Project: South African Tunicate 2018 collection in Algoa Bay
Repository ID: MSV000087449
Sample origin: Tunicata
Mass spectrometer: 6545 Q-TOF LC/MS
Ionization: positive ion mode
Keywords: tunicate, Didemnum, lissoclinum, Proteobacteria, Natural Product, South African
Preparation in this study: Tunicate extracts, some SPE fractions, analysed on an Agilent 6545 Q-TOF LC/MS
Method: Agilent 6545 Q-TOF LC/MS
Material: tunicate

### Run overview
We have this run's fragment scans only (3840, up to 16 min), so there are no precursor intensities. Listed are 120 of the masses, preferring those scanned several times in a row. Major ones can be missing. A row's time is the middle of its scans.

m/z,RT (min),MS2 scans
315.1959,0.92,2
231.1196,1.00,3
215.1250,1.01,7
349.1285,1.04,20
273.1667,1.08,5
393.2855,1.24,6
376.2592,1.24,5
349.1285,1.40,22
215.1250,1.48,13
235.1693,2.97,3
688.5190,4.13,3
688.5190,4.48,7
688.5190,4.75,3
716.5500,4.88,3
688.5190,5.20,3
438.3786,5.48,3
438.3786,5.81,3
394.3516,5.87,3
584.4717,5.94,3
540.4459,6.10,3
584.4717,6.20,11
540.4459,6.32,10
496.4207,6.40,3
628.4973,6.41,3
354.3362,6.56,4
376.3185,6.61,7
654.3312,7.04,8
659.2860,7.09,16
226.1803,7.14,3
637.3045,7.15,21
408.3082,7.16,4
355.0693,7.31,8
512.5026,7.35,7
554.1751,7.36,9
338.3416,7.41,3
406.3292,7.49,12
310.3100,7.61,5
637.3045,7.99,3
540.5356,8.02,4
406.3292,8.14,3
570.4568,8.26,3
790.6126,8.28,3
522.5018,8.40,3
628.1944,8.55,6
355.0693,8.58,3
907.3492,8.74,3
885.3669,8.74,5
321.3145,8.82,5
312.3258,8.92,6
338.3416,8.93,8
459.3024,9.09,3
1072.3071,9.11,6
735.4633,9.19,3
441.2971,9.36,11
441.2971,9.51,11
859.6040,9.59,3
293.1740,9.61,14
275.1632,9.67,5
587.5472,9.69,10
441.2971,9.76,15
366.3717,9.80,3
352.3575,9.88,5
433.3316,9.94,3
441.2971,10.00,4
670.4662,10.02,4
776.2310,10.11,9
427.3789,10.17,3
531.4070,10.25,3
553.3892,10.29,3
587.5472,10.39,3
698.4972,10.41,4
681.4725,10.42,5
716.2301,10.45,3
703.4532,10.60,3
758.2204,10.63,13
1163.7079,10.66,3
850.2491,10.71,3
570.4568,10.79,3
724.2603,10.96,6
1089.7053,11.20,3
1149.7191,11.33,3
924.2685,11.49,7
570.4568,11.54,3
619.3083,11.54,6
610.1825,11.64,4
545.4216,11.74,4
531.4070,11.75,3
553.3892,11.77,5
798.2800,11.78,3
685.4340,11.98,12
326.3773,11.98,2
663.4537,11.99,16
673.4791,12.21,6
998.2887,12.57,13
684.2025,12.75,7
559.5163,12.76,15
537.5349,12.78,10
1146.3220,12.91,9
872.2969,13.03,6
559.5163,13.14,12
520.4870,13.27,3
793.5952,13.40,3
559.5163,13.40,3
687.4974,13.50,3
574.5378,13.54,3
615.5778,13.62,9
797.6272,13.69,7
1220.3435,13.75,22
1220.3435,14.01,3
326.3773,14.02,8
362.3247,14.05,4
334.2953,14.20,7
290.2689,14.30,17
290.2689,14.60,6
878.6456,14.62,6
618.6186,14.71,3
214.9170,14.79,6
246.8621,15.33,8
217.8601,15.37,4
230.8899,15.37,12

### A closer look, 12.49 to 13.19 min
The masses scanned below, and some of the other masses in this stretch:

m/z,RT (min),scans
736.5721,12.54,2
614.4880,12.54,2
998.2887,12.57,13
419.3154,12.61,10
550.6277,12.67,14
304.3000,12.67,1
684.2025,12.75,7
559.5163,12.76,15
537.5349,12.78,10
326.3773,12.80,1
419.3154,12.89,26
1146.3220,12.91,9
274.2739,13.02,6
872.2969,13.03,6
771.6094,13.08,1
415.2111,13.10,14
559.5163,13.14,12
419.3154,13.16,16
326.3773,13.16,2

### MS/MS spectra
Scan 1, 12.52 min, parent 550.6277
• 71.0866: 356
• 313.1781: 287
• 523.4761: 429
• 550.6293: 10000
Ion formula probably C38H80N+.

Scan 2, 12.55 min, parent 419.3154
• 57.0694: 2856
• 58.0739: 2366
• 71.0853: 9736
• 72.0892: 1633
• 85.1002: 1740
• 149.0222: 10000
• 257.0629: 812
The ion is C26H43O4+. This scan alone may not settle the call.
Peak formulas, by exact mass:
  57.0694 = C4H9+
  71.0853 = C5H11+
  85.1002 = C6H13+
Ranked candidates for C26H42O4 [M+H]+:
  Diisononyl phthalate, CC(C)CCCCCCOC(=O)c1ccccc1C(=O)OCCCCCCC(C)C (0.29)
  Octyl decyl phthalate, CCCCCCCCCCOC(=O)c1ccccc1C(=O)OCCCCCCCC (0.06)
  Dinonyl phthalate, CCCCCCCCCOC(=O)c1ccccc1C(=O)OCCCCCCCCC (0.04)
  none of these (0.61)

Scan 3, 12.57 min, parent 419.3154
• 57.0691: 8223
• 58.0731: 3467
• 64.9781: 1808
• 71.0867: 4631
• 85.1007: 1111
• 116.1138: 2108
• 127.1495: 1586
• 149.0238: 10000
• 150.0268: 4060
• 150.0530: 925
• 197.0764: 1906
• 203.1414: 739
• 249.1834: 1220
C26H43O4+; most likely C26H42O4 as [M+H]+. No structure assigned. Class: Benzene and substituted derivatives. This scan alone may not settle the call.
Peak formulas, by exact mass:
  57.0691 = C4H9+
  85.1007 = C6H13+
  149.0238 = C8H5O3+
  249.1834 = C16H25O2+
Ranked candidates for C26H42O4 [M+H]+:
  Diisononyl phthalate, CC(C)CCCCCCOC(=O)c1ccccc1C(=O)OCCCCCCC(C)C (0.14)
  Octyl decyl phthalate, CCCCCCCCCCOC(=O)c1ccccc1C(=O)OCCCCCCCC (0.05)
  Maxacalcitol, C=C1C(=CC=C2CCCC3(C)C2CCC3C(C)OCCC(C)(C)O)CC(O)CC1O (0.03)
  Dinonyl phthalate, CCCCCCCCCOC(=O)c1ccccc1C(=O)OCCCCCCCCC (0.03)
  none of these (0.75)

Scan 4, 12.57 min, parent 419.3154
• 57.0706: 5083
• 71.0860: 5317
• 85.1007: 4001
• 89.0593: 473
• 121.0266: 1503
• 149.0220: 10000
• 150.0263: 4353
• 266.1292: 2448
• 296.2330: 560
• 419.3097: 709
The ion is C26H43O4+. This scan alone may not settle the call.

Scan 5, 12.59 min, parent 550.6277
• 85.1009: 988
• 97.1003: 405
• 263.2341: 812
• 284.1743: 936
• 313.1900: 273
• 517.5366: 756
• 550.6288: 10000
The ion is C38H80N+.

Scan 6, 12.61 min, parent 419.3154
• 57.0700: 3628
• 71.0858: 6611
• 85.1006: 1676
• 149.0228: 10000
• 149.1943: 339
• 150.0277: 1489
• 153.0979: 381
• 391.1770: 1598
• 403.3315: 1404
Tentative formulas, best first: C26H43O4+ 0.79. If right, neutral C26H42O4, [M+H]+. Assuming C26H43O4+: fragments: 149.0228 C8H5O3+, 85.1006 C6H13+, 71.0858 C5H11+, 57.0700 C4H9+. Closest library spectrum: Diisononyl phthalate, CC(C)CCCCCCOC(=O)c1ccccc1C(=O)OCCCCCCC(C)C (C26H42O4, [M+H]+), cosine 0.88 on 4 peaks; too weak to name it.

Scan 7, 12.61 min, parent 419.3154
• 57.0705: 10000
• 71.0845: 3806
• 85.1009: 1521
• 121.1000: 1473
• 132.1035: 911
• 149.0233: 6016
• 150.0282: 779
Small ions: 85.1009 C6H13+, 57.0705 C4H9+.

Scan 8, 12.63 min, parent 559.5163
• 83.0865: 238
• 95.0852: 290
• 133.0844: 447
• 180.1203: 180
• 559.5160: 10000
The ion is C34H68N2NaO2+. Another ion of the same compound would help confirm this.

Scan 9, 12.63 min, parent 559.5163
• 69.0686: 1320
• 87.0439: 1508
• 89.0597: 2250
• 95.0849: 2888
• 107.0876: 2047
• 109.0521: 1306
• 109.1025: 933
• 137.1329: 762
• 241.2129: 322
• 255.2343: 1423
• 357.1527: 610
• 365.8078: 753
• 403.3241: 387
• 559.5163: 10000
Tentatively N-[2-(hexadecanoylamino)ethyl]hexadecanamide, CCCCCCCCCCCCCCCC(=O)NCCNC(=O)CCCCCCCCCCCCCCC or a related isomer (C34H68N2O2, [M+Na]+). Another ion of the same compound would help confirm this.
Peak formulas, by exact mass:
  87.0439 = C4H7O2+
  95.0849 = C7H11+
  109.0521 = C6H7NO+•
  137.1329 = C10H17+
  559.5163 = C34H68N2NaO2+ precursor

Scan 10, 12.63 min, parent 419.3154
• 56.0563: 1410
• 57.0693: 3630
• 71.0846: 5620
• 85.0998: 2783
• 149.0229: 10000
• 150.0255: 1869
Tentative formulas, best first: C26H43O4+ 0.64. If right, neutral C26H42O4, [M+H]+. Assuming C26H43O4+: peaks explained: 149.0229 C8H5O3+, 71.0846 C5H11+, 57.0693 C4H9+. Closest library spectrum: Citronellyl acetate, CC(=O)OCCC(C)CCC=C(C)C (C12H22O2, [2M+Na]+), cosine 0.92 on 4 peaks; too weak to name it.

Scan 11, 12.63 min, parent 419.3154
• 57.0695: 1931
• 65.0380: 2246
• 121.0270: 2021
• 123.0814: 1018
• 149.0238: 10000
Tentatively Diisononyl phthalate, CC(C)CCCCCCOC(=O)c1ccccc1C(=O)OCCCCCCC(C)C or a related isomer (C26H42O4, [M+H]+).
Peak formulas, by exact mass:
  57.0695 = C4H9+
  65.0380 = C5H5+
  123.0814 = C8H11O+
  149.0238 = C8H5O3+

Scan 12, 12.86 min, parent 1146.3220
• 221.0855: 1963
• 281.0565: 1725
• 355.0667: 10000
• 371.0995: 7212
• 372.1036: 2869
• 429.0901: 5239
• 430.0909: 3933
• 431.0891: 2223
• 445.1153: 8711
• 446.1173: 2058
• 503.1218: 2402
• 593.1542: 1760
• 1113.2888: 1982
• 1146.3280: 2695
Likely siloxane background ion. This scan alone may not settle the call.

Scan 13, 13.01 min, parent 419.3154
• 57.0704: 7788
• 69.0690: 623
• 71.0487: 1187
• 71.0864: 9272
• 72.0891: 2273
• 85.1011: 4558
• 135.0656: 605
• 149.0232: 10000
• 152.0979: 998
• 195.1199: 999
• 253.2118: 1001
Small ions: 85.1011 C6H13+, 69.0690 C5H9+, 57.0704 C4H9+.

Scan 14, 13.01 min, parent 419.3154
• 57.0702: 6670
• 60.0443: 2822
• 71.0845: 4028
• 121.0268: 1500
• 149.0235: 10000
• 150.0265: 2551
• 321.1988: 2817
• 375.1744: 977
C26H43O4+; most likely C26H42O4 as [M+H]+. No structure assigned. This scan alone may not settle the call.
Peak formulas, by exact mass:
  57.0702 = C4H9+
  71.0845 = C5H11+
  149.0235 = C8H5O3+
Ranked candidates for C26H42O4 [M+H]+:
  Diisononyl phthalate, CC(C)CCCCCCOC(=O)c1ccccc1C(=O)OCCCCCCC(C)C (0.25)
  Octyl decyl phthalate, CCCCCCCCCCOC(=O)c1ccccc1C(=O)OCCCCCCCC (0.06)
  Bis(3,5,5-trimethylhexyl) phthalate, CC(CCOC(=O)c1ccccc1C(=O)OCCC(C)CC(C)(C)C)CC(C)(C)C (0.04)
  Dinonyl phthalate, CCCCCCCCCOC(=O)c1ccccc1C(=O)OCCCCCCCCC (0.04)
  CC(C)CCCCCCCOC(=O)c1ccccc1C(=O)OCCCCCC(C)C (0.03)
  none of these (0.58)

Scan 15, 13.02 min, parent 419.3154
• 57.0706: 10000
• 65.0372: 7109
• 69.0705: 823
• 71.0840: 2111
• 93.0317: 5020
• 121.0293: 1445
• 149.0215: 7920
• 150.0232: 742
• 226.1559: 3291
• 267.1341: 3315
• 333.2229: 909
The ion is C26H43O4+. This scan alone may not settle the call.

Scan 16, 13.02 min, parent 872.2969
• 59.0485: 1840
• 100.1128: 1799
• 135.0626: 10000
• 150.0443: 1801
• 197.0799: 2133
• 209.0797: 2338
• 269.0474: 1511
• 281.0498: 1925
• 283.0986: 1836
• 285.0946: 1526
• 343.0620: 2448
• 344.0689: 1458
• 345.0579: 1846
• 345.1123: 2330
Small ions: 100.1128 C6H14N+, 59.0485 C3H7O+.

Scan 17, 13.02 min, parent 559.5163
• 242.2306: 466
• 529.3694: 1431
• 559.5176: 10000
Ion formula probably C34H68N2NaO2+. Another ion of the same compound would help confirm this.

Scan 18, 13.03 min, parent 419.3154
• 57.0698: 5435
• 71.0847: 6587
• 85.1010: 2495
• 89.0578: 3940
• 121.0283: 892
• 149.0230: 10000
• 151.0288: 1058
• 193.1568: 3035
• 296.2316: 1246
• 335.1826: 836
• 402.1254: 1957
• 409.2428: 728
Small ions: 85.1010 C6H13+, 71.0847 C5H11+, 57.0698 C4H9+. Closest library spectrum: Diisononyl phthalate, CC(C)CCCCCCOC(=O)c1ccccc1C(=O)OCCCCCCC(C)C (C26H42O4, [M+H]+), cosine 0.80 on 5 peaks; too weak to name it.

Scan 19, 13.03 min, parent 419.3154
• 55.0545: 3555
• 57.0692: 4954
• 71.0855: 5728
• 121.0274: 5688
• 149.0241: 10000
Tentatively Diisononyl phthalate, CC(C)CCCCCCOC(=O)c1ccccc1C(=O)OCCCCCCC(C)C or a related isomer (C26H42O4, [M+H]+). Class: Benzene and substituted derivatives.
Peak formulas, by exact mass:
  55.0545 = C4H7+
  57.0692 = C4H9+
  71.0855 = C5H11+
  121.0274 = C7H5O2+
  149.0241 = C8H5O3+

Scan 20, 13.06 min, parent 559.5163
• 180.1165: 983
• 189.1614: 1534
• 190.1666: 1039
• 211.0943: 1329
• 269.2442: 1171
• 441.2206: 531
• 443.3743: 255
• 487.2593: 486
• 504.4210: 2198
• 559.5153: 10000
Ion formula probably C34H68N2NaO2+. Another ion of the same compound would help confirm this.

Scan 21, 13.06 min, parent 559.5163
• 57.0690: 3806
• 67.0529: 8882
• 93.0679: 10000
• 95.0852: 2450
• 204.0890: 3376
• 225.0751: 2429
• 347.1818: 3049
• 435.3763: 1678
Ion formula probably C34H68N2NaO2+. Another ion of the same compound would help confirm this.

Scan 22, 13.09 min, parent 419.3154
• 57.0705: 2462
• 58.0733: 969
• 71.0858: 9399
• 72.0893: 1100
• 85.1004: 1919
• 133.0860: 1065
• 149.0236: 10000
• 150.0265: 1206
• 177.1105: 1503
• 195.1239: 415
Tentative formulas, best first: C26H43O4+ 0.84. If right, neutral C26H42O4, [M+H]+. Assuming C26H43O4+: assigned ions: 149.0236 C8H5O3+, 85.1004 C6H13+, 71.0858 C5H11+, 57.0705 C4H9+. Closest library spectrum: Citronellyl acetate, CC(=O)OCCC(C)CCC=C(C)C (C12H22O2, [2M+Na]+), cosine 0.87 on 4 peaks; too weak to name it.

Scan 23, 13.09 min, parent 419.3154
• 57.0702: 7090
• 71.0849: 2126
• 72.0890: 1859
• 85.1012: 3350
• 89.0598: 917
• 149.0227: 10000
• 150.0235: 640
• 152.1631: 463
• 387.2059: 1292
Tentative formulas, best first: C26H43O4+ 0.88. If right, neutral C26H42O4, [M+H]+. Assuming C26H43O4+: assigned product ions: 149.0227 C8H5O3+, 85.1012 C6H13+, 71.0849 C5H11+, 57.0702 C4H9+. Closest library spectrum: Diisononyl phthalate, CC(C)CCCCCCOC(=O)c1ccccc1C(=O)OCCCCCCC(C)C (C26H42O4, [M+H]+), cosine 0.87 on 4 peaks; too weak to name it.

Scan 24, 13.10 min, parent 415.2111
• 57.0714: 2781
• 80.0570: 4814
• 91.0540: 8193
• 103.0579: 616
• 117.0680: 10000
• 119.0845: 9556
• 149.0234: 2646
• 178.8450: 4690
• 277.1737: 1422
Ion formula probably C24H31O6+. Much of the strong signal is not assigned to this ion.

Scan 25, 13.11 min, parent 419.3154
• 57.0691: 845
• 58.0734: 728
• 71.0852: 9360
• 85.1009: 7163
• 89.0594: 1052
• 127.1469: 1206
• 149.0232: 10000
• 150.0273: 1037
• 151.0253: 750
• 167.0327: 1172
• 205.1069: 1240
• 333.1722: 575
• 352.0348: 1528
Tentative formulas, best first: C26H43O4+ 0.83. If right, neutral C26H42O4, [M+H]+. Assuming C26H43O4+: fragments: 149.0232 C8H5O3+, 85.1009 C6H13+, 71.0852 C5H11+, 57.0691 C4H9+. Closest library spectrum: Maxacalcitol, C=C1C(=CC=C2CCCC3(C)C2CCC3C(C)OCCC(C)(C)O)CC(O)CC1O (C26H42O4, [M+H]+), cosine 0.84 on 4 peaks; too weak to name it.

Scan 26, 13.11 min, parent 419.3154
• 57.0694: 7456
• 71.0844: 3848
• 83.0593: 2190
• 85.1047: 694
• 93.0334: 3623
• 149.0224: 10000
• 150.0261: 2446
Neutral formula C26H42O4 ([M+H]+); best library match Diisononyl phthalate, SMILES CC(C)CCCCCCOC(=O)c1ccccc1C(=O)OCCCCCCC(C)C. Stereochemistry is not determined.
Peak formulas, by exact mass:
  57.0694 = C4H9+
  93.0334 = C6H5O+
  149.0224 = C8H5O3+

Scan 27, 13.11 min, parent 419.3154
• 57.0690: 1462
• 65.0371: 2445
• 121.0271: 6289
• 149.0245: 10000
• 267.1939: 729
The ion is C26H43O4+. This scan alone may not settle the call.

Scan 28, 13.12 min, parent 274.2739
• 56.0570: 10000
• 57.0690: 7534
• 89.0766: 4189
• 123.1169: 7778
Ion formula probably C16H36NO2+.
Peak formulas, by exact mass:
  57.0690 = C4H9+
  123.1169 = C9H15+

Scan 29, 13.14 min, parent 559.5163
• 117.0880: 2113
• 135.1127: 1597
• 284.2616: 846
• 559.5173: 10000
The ion is C34H68N2NaO2+. Another ion of the same compound would help confirm this.

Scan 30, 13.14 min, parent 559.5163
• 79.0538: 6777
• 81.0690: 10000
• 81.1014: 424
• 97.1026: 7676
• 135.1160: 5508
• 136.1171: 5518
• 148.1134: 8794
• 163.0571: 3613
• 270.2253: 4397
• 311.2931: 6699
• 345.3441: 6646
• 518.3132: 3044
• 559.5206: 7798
Ion formula probably C34H68N2NaO2+. Another ion of the same compound would help confirm this.

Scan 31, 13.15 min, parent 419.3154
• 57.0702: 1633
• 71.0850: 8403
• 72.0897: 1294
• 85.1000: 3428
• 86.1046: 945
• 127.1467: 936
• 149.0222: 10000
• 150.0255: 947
The ion is C26H43O4+. This scan alone may not settle the call.

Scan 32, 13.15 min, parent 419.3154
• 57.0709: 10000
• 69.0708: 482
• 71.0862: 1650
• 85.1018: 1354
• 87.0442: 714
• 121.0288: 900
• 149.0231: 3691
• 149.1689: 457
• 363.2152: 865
Putatively Diisononyl phthalate (C26H42O4, [M+H]+): CC(C)CCCCCCOC(=O)c1ccccc1C(=O)OCCCCCCC(C)C Stereochemistry is not determined.
Peak formulas, by exact mass:
  71.0862 = C5H11+
  85.1018 = C6H13+
  121.0288 = C7H5O2+
  149.0231 = C8H5O3+

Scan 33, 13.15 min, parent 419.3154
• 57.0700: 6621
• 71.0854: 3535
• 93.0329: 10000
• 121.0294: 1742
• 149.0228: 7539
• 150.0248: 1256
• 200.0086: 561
[M+H]+, C26H42O4, CC(C)CCCCCCOC(=O)c1ccccc1C(=O)OCCCCCCC(C)C, Diisononyl phthalate [level 2] No standard was run, so an isomer is possible.
Peak formulas, by exact mass:
  57.0700 = C4H9+
  71.0854 = C5H11+
  93.0329 = C6H5O+
  149.0228 = C8H5O3+

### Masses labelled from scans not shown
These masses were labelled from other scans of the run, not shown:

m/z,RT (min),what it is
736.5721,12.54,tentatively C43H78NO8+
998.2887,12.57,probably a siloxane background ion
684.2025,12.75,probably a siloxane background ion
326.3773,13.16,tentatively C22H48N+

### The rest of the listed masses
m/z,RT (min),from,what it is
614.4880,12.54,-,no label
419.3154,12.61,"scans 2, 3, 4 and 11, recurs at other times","tentatively Diisononyl phthalate or an isomer, C26H42O4 [M+H]+, usually a lab contaminant (perhaps background, or a peak's tail)"
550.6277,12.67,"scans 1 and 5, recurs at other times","tentatively C38H80N+ (perhaps background, or a peak's tail)"
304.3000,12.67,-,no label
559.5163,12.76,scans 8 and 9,"tentatively N-[2-(hexadecanoylamino)ethyl]hexadecanamide or an isomer, C34H68N2O2 [M+Na]+, usually a lab contaminant"
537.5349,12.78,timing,"probably [M+H]+ of the molecule that gives 559.5163 (tentatively N-[2-(hexadecanoylamino)ethyl]hexadecanamide or an isomer), usually a lab contaminant"
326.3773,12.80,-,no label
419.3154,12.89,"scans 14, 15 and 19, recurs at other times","tentatively Diisononyl phthalate or an isomer, C26H42O4 [M+H]+, usually a lab contaminant (perhaps background, or a peak's tail)"
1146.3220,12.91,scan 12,probably a siloxane background ion
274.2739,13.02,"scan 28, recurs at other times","tentatively C16H36NO2+ (perhaps background, or a peak's tail)"
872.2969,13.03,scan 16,no label
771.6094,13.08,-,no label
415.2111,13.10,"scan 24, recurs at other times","tentatively C24H31O6+ (the spectrum may be mixed) (perhaps background, or a peak's tail)"
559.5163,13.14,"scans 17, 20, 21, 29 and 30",tentatively C34H68N2NaO2+
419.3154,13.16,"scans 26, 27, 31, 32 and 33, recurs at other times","putatively Diisononyl phthalate or an isomer, C26H42O4 [M+H]+, usually a lab contaminant (perhaps background, or a peak's tail)"

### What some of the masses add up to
- At 12.76 min, 2 masses probably come from one molecule, tentatively N-[2-(hexadecanoylamino)ethyl]hexadecanamide or an isomer (C34H68N2O2), usually a lab contaminant: 559.5163 [M+Na]+ and 537.5349 [M+H]+.